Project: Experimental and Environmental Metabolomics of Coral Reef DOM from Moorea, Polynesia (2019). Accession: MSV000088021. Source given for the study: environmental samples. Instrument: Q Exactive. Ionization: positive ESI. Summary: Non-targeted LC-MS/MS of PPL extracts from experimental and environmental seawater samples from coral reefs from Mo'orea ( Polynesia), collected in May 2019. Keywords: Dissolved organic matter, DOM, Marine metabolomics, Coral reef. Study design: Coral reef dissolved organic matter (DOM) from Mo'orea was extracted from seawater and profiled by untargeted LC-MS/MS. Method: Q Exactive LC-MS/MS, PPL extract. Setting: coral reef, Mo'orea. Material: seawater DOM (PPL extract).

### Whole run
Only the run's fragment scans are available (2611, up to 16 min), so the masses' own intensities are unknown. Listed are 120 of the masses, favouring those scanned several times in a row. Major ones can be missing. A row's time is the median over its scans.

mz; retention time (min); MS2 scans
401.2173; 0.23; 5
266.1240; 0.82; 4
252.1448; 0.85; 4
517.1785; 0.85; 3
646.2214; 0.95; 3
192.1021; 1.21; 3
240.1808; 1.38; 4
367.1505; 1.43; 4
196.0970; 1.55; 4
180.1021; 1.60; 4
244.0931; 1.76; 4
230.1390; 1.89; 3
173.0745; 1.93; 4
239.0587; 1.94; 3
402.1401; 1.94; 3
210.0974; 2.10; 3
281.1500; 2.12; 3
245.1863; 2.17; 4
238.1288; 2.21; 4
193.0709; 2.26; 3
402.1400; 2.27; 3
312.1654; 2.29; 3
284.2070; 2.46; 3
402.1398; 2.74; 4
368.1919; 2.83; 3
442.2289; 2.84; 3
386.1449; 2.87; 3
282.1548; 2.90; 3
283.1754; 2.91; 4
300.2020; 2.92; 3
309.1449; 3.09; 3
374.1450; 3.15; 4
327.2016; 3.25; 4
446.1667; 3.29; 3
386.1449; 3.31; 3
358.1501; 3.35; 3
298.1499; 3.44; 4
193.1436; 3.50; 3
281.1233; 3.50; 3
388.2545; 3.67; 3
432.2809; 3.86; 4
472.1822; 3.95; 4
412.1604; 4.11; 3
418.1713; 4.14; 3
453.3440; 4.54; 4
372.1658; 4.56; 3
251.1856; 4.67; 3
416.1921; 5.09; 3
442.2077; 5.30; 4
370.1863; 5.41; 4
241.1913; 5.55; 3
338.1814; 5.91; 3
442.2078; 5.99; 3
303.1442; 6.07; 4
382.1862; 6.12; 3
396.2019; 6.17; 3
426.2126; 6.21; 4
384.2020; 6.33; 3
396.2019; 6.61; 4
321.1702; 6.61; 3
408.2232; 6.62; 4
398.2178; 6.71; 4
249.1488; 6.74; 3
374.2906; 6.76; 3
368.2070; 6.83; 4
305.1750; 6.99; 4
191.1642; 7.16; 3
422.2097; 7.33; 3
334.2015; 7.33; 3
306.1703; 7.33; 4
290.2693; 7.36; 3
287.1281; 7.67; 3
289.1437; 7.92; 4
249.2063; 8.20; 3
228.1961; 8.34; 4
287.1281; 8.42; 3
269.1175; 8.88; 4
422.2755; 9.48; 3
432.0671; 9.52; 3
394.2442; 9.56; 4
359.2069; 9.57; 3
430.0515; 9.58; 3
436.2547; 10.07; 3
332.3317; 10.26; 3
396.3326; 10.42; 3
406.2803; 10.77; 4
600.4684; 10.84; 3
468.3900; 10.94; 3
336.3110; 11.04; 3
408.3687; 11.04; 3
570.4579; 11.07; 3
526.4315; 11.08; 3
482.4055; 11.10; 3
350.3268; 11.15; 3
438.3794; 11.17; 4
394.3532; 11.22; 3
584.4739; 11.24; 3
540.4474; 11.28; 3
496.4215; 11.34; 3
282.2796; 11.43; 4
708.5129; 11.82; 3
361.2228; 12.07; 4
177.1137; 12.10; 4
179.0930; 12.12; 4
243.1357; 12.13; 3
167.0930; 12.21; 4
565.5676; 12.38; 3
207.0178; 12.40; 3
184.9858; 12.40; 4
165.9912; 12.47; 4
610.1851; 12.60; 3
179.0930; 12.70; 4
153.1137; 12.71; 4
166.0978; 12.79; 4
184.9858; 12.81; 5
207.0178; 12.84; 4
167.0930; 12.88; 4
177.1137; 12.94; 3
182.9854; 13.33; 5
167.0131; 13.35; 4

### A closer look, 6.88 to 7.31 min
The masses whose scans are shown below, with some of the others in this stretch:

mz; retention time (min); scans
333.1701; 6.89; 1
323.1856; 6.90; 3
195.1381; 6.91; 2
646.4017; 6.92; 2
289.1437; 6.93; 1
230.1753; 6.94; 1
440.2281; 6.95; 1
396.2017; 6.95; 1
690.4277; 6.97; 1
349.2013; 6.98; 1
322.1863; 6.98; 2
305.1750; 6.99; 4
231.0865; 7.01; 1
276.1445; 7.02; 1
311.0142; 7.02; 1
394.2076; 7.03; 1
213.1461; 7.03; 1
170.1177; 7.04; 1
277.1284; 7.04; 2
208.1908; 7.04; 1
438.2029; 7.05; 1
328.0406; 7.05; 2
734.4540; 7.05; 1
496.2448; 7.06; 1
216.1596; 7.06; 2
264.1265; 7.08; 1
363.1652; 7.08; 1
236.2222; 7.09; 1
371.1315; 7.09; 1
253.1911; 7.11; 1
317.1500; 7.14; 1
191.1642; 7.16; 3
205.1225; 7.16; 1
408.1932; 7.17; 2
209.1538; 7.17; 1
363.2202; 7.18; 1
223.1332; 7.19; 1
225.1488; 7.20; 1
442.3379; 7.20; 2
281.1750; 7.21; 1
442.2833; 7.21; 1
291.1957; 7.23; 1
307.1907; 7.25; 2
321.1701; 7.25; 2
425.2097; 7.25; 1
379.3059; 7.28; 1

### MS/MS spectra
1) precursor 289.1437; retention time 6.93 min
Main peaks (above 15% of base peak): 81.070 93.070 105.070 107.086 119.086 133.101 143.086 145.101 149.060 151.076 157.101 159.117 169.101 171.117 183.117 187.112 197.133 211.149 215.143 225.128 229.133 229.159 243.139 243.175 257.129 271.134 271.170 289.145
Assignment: The ion is C17H21O4+. This scan alone may not settle the call. Confidence 0.98.
Fragment ions:
81.070 C6H9+
93.070 C7H9+
105.070 C8H9+
107.086 C8H11+
119.086 C9H11+
133.101 C10H13+
143.086 C11H11+
145.101 C11H13+
149.060 C9H9O2+
151.076 C9H11O2+
157.101 C12H13+
159.117 C12H15+
169.101 C13H13+
171.117 C13H15+
183.117 C14H15+
187.112 C13H15O+
197.133 C15H17+ loss of C2H4O4
211.149 C16H19+ loss of CH2O4
215.143 C15H19O+ loss of C2H2O3
225.128 C16H17O+ loss of CH2O2 + H2O
243.139 C16H19O2+ loss of CH2O2
271.134 C17H19O3+ loss of H2O
289.145 C17H21O4+ (precursor)

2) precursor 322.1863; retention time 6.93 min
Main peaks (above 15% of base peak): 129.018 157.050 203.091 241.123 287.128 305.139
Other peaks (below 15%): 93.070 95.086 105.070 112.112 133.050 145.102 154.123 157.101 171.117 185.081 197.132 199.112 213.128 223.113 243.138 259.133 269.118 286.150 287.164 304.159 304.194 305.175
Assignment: Ion C14H28NO7+, likely [M+NH4]+ of C14H24O7; structure open. Confidence 0.87.
Fragment ions:
93.070 C7H9+
95.086 C7H11+
105.070 C8H9+
129.018 C5H5O4+
133.050 C5H9O4+
145.102 C11H13+
154.123 C9H16NO+
157.050 C7H9O4+
157.101 C12H13+
171.117 C13H15+
203.091 C9H15O5+

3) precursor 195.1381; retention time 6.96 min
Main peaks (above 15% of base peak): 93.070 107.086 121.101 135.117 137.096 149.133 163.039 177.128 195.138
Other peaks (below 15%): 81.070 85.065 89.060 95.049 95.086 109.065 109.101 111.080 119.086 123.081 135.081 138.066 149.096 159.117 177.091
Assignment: The ion is C12H19O2+. Confidence 1.00.
Fragment ions:
81.070 C6H9+
85.065 C5H9O+
93.070 C7H9+
95.049 C6H7O+
95.086 C7H11+
107.086 C8H11+ loss of C4H8O2
109.065 C7H9O+ loss of C5H10O
109.101 C8H13+ loss of C4H6O2
111.080 C7H11O+ loss of C5H8O
119.086 C9H11+ loss of C3H8O2
121.101 C9H13+ loss of C3H6O2
123.081 C8H11O+ loss of C4H8O
135.081 C9H11O+ loss of C3H8O
135.117 C10H15+ loss of C2H4O2
137.096 C9H13O+ loss of C3H6O
149.096 C10H13O+ loss of C2H6O
149.133 C11H17+ loss of CH2O2
159.117 C12H15+ loss of 2 H2O
177.128 C12H17O+ loss of H2O
195.138 C12H19O2+ (precursor)

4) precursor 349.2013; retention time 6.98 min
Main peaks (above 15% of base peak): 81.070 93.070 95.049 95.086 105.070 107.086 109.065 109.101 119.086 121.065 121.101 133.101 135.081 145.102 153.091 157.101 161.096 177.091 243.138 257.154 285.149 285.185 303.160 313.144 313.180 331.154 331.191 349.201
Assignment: Ion C20H29O5+, likely [M+H]+ of C20H28O5; structure open. Confidence 0.86.
Fragment ions:
81.070 C6H9+
93.070 C7H9+
95.049 C6H7O+
95.086 C7H11+
105.070 C8H9+
107.086 C8H11+
109.065 C7H9O+
109.101 C8H13+
119.086 C9H11+
121.065 C8H9O+
121.101 C9H13+
133.101 C10H13+
135.081 C9H11O+
145.102 C11H13+
153.091 C9H13O2+
157.101 C12H13+
161.096 C11H13O+
177.091 C11H13O2+
243.138 C16H19O2+
257.154 C17H21O2+ loss of C3H8O3
285.149 C18H21O3+
285.185 C19H25O2+ loss of CH2O2 + H2O
303.160 C18H23O4+ loss of C2H6O
313.180 C20H25O3+ loss of 2 H2O
331.191 C20H27O4+ loss of H2O
349.201 C20H29O5+ (precursor)

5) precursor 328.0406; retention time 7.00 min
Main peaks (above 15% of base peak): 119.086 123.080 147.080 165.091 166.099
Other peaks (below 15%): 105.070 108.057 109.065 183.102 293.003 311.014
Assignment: Precursor loses H2O + NH3 to 293.003. Fragments with one fitting formula: 123.080 C8H11O+, 119.086 C9H11+, 105.070 C8H9+. Formula candidates: C14H15ClNO4S+ 0.41. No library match.

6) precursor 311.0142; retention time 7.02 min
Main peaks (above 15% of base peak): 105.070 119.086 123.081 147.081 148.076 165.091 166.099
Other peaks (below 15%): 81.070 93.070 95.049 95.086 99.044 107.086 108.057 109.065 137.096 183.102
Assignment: Fragments with one fitting formula: 109.065 C7H9O+, 105.070 C8H9+, 99.044 C5H7O2+, 95.086 C7H11+, 81.070 C6H9+. Formula: undetermined. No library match.

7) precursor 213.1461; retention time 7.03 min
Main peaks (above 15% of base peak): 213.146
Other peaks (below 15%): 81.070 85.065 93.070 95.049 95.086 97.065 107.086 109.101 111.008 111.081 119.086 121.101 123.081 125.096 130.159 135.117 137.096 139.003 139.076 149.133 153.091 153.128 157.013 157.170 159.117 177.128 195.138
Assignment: The ion is C10H22NaO3+. This ion alone may not settle the call.

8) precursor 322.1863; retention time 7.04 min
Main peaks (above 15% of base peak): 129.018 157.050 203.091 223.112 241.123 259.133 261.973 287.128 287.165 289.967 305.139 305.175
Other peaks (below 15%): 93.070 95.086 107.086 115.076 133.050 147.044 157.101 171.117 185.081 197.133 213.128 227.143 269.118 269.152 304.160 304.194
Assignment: The ion is C14H28NO7+. This scan alone may not settle the call. Much of the strong signal is not assigned to this ion.

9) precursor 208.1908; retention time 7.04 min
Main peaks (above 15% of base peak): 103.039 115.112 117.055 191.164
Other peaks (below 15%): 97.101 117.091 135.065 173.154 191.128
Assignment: Ion C10H26NO3+, likely [M+NH4]+ of C10H22O3; structure open.

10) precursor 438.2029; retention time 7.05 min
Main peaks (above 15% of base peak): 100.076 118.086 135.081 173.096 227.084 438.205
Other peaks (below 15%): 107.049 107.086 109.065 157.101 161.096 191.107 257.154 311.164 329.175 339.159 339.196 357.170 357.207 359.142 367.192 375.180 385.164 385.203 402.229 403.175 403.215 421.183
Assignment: Fragments with one fitting formula: 157.101 C12H13+, 135.081 C9H11O+, 118.086 C5H12NO2+, 109.065 C7H9O+, 107.086 C8H11+, 107.049 C7H7O+, 100.076 C5H10NO+. Formula: undetermined. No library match.

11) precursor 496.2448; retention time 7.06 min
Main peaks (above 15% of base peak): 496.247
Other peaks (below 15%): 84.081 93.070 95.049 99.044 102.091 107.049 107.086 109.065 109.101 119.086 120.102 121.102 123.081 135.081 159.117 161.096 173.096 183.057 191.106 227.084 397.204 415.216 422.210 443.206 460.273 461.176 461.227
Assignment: Fragments with one fitting formula: 159.117 C12H15+, 135.081 C9H11O+, 123.081 C8H11O+, 121.102 C9H13+, 120.102 C5H14NO2+, 119.086 C9H11+, 109.101 C8H13+, 109.065 C7H9O+, 107.086 C8H11+, 107.049 C7H7O+, 102.091 C5H12NO+, 99.044 C5H7O2+, 95.049 C6H7O+, 93.070 C7H9+, 84.081 C5H10N+. Commonly read as 84.081 (lysine or pipecolate immonium), though other structures fit. Formula: undetermined. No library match.

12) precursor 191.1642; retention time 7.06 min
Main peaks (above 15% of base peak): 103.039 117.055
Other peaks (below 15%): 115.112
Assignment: Tentative composition C10H23O3+. This ion alone may not settle the call. Much of the strong signal is not assigned to this ion.

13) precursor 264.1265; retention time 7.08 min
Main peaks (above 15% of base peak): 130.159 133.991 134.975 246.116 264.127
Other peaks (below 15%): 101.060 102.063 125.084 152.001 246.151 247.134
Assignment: Ion C11H22NO4S+, likely [M+H]+ of C11H21NO4S; structure open. Confidence 0.84.
Ranked candidates for C11H21NO4S [M+H]+:
CCCCCCCCNC(=O)C=CS(=O)(=O)O (in silico): 11%
not listed: 89%
Fragment ions:
101.060 C5H9O2+
130.159 C8H20N+
133.991 C3H4NO3S+
134.975 C3H3O4S+
152.001 C3H6NO4S+
246.116 C11H20NO3S+ loss of H2O
264.127 C11H22NO4S+ (precursor)

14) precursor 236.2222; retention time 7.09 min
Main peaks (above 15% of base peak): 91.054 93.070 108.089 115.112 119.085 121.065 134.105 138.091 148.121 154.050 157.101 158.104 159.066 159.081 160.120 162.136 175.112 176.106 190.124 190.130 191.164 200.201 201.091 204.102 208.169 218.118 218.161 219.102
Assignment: Precursor loses 2 H2O to 200.201, C2H7N to 191.164. Formula: undetermined. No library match.

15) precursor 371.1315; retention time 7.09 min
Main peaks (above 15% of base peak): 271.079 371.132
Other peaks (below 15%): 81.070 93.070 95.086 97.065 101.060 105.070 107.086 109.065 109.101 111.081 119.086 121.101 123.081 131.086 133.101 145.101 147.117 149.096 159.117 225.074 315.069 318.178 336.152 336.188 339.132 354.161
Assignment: Ion C15H24NaO9+, likely [M+Na]+ of C15H24O9; structure open. Confidence 0.90. Class: Carboxylic acids and derivatives. This scan alone may not settle the call.
Fragment ions:
81.070 C6H9+
93.070 C7H9+
95.086 C7H11+
97.065 C6H9O+
101.060 C5H9O2+
105.070 C8H9+
107.086 C8H11+
109.065 C7H9O+
109.101 C8H13+
111.081 C7H11O+
119.086 C9H11+
121.101 C9H13+
123.081 C8H11O+
131.086 C10H11+
133.101 C10H13+
145.101 C11H13+
147.117 C11H15+
149.096 C10H13O+
159.117 C12H15+
225.074 C9H14NaO5+
271.079 C10H16NaO7+
315.069 C11H16NaO9+ loss of C4H8
371.132 C15H24NaO9+ (precursor)

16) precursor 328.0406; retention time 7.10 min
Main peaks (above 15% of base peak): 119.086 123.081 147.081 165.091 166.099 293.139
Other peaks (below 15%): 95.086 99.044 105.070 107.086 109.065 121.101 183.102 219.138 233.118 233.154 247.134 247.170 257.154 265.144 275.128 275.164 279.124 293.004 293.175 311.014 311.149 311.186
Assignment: Precursor loses H2O + NH3 to 293.004. Fragments with one fitting formula: 123.081 C8H11O+, 119.086 C9H11+, 109.065 C7H9O+, 107.086 C8H11+, 105.070 C8H9+, 99.044 C5H7O2+, 95.086 C7H11+. Formula candidates: C14H15ClNO4S+ 0.23. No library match.

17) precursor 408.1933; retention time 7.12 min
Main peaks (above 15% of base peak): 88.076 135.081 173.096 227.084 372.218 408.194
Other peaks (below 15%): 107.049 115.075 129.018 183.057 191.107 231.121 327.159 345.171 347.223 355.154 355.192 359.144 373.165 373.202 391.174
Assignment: Formula candidates: C20H27FN3O5+ 0.90. If right, neutral C20H26FN3O5, [M+H]+. If C20H27FN3O5+: peaks explained: 227.084 C10H12FN2O3+, 191.107 C12H15O2+, 183.057 C8H8FN2O2+, 173.096 C12H13O+, 135.081 C9H11O+, 129.018 C5H5O4+, 115.075 C6H11O2+, 107.049 C7H7O+, 88.076 C4H10NO+. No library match.

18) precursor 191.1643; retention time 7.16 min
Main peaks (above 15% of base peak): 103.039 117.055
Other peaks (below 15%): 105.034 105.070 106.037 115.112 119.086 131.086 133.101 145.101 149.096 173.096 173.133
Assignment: Tentative composition C10H23O3+. This scan alone may not settle the call. Much of the strong signal is not assigned to this ion.

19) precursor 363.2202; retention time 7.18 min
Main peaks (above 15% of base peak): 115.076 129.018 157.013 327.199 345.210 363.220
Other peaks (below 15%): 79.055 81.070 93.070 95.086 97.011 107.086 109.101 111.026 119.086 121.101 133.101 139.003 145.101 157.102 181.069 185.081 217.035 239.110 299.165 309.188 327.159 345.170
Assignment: Precursor loses H2O to 345.210, 2 H2O to 327.199, 3 H2O to 309.188. Formula candidates: C18H35O5S+ 0.61. If right, neutral C18H34O5S, [M+H]+. If C18H35O5S+: peaks explained: 345.210 C18H33O4S+, 327.199 C18H31O3S+, 309.188 C18H29O2S+, 185.081 C9H13O4+, 181.069 C10H13OS+, 157.102 C12H13+, 145.101 C11H13+, 133.101 C10H13+, 129.018 C5H5O4+, 121.101 C9H13+, 119.086 C9H11+, 115.076 C6H11O2+, 111.026 C6H7S+, 109.101 C8H13+, 107.086 C8H11+, 97.011 C5H5S+, 95.086 C7H11+, 93.070 C7H9+, 81.070 C6H9+, 79.055 C6H7+. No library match.

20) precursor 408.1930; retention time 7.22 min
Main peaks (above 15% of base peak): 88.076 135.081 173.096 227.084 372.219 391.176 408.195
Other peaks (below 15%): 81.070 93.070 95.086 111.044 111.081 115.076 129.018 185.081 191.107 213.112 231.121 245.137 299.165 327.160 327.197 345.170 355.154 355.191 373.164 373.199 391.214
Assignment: Fragments with one fitting formula: 135.081 C9H11O+, 129.018 C5H5O4+, 115.076 C6H11O2+, 111.081 C7H11O+, 111.044 C6H7O2+, 95.086 C7H11+, 93.070 C7H9+, 88.076 C4H10NO+, 81.070 C6H9+. Formula: undetermined. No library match.

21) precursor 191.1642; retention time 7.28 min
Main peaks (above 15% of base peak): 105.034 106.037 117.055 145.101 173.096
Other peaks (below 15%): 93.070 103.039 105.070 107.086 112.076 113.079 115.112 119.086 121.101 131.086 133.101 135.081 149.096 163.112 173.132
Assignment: Tentative composition C10H23O3+. This scan alone may not settle the call.

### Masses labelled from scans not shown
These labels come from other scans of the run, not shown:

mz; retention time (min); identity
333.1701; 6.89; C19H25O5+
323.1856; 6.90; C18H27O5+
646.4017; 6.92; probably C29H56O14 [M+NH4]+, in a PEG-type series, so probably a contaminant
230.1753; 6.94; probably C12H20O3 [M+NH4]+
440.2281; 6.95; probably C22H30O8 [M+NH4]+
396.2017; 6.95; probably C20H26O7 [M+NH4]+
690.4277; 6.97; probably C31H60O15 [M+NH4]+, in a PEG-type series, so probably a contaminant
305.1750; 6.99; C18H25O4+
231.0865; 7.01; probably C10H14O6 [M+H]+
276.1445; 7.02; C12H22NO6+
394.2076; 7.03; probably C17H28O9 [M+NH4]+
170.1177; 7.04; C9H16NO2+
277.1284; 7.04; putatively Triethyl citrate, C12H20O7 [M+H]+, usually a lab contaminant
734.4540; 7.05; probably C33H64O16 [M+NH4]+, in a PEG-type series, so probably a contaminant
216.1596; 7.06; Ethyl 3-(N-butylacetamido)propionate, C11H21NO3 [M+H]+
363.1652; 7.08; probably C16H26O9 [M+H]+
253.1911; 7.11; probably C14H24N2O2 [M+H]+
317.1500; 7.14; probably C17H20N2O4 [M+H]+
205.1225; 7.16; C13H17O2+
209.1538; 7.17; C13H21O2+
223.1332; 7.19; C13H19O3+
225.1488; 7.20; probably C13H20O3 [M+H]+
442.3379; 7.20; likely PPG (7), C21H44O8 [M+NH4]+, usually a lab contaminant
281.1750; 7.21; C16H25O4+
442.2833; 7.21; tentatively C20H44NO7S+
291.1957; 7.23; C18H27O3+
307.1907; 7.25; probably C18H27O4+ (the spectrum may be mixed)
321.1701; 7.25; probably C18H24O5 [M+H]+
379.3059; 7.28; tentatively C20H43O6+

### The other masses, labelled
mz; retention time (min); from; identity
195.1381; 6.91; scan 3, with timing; probably [M+H-H2O]+ of the molecule that gives 230.1753 (C12H20O3)
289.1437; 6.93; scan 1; probably C17H21O4+
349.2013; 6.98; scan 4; probably C20H28O5 [M+H]+
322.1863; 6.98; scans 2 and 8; probably C14H24O7 [M+NH4]+
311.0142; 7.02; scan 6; unassigned
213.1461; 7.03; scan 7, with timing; probably [M+Na]+ of the molecule that gives 208.1908 (C10H22O3)
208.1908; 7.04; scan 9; probably C10H22O3 [M+NH4]+
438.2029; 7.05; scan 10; unassigned
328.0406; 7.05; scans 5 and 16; unassigned
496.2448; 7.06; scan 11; unassigned
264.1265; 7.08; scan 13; probably C11H21NO4S [M+H]+
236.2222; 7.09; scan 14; unassigned
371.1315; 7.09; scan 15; probably C15H24O9 [M+Na]+
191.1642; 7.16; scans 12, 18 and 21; tentatively C10H23O3+ (the spectrum may be mixed)
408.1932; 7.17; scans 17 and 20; unassigned
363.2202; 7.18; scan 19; unassigned
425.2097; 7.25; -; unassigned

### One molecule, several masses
- At 6.94 min, 2 masses probably come from one molecule, C12H20O3: 230.1753 [M+NH4]+ and 195.1381 [M+H-H2O]+.
- At 7.04 min, 2 masses probably come from one molecule, C10H22O3: 208.1908 [M+NH4]+ and 213.1461 [M+Na]+.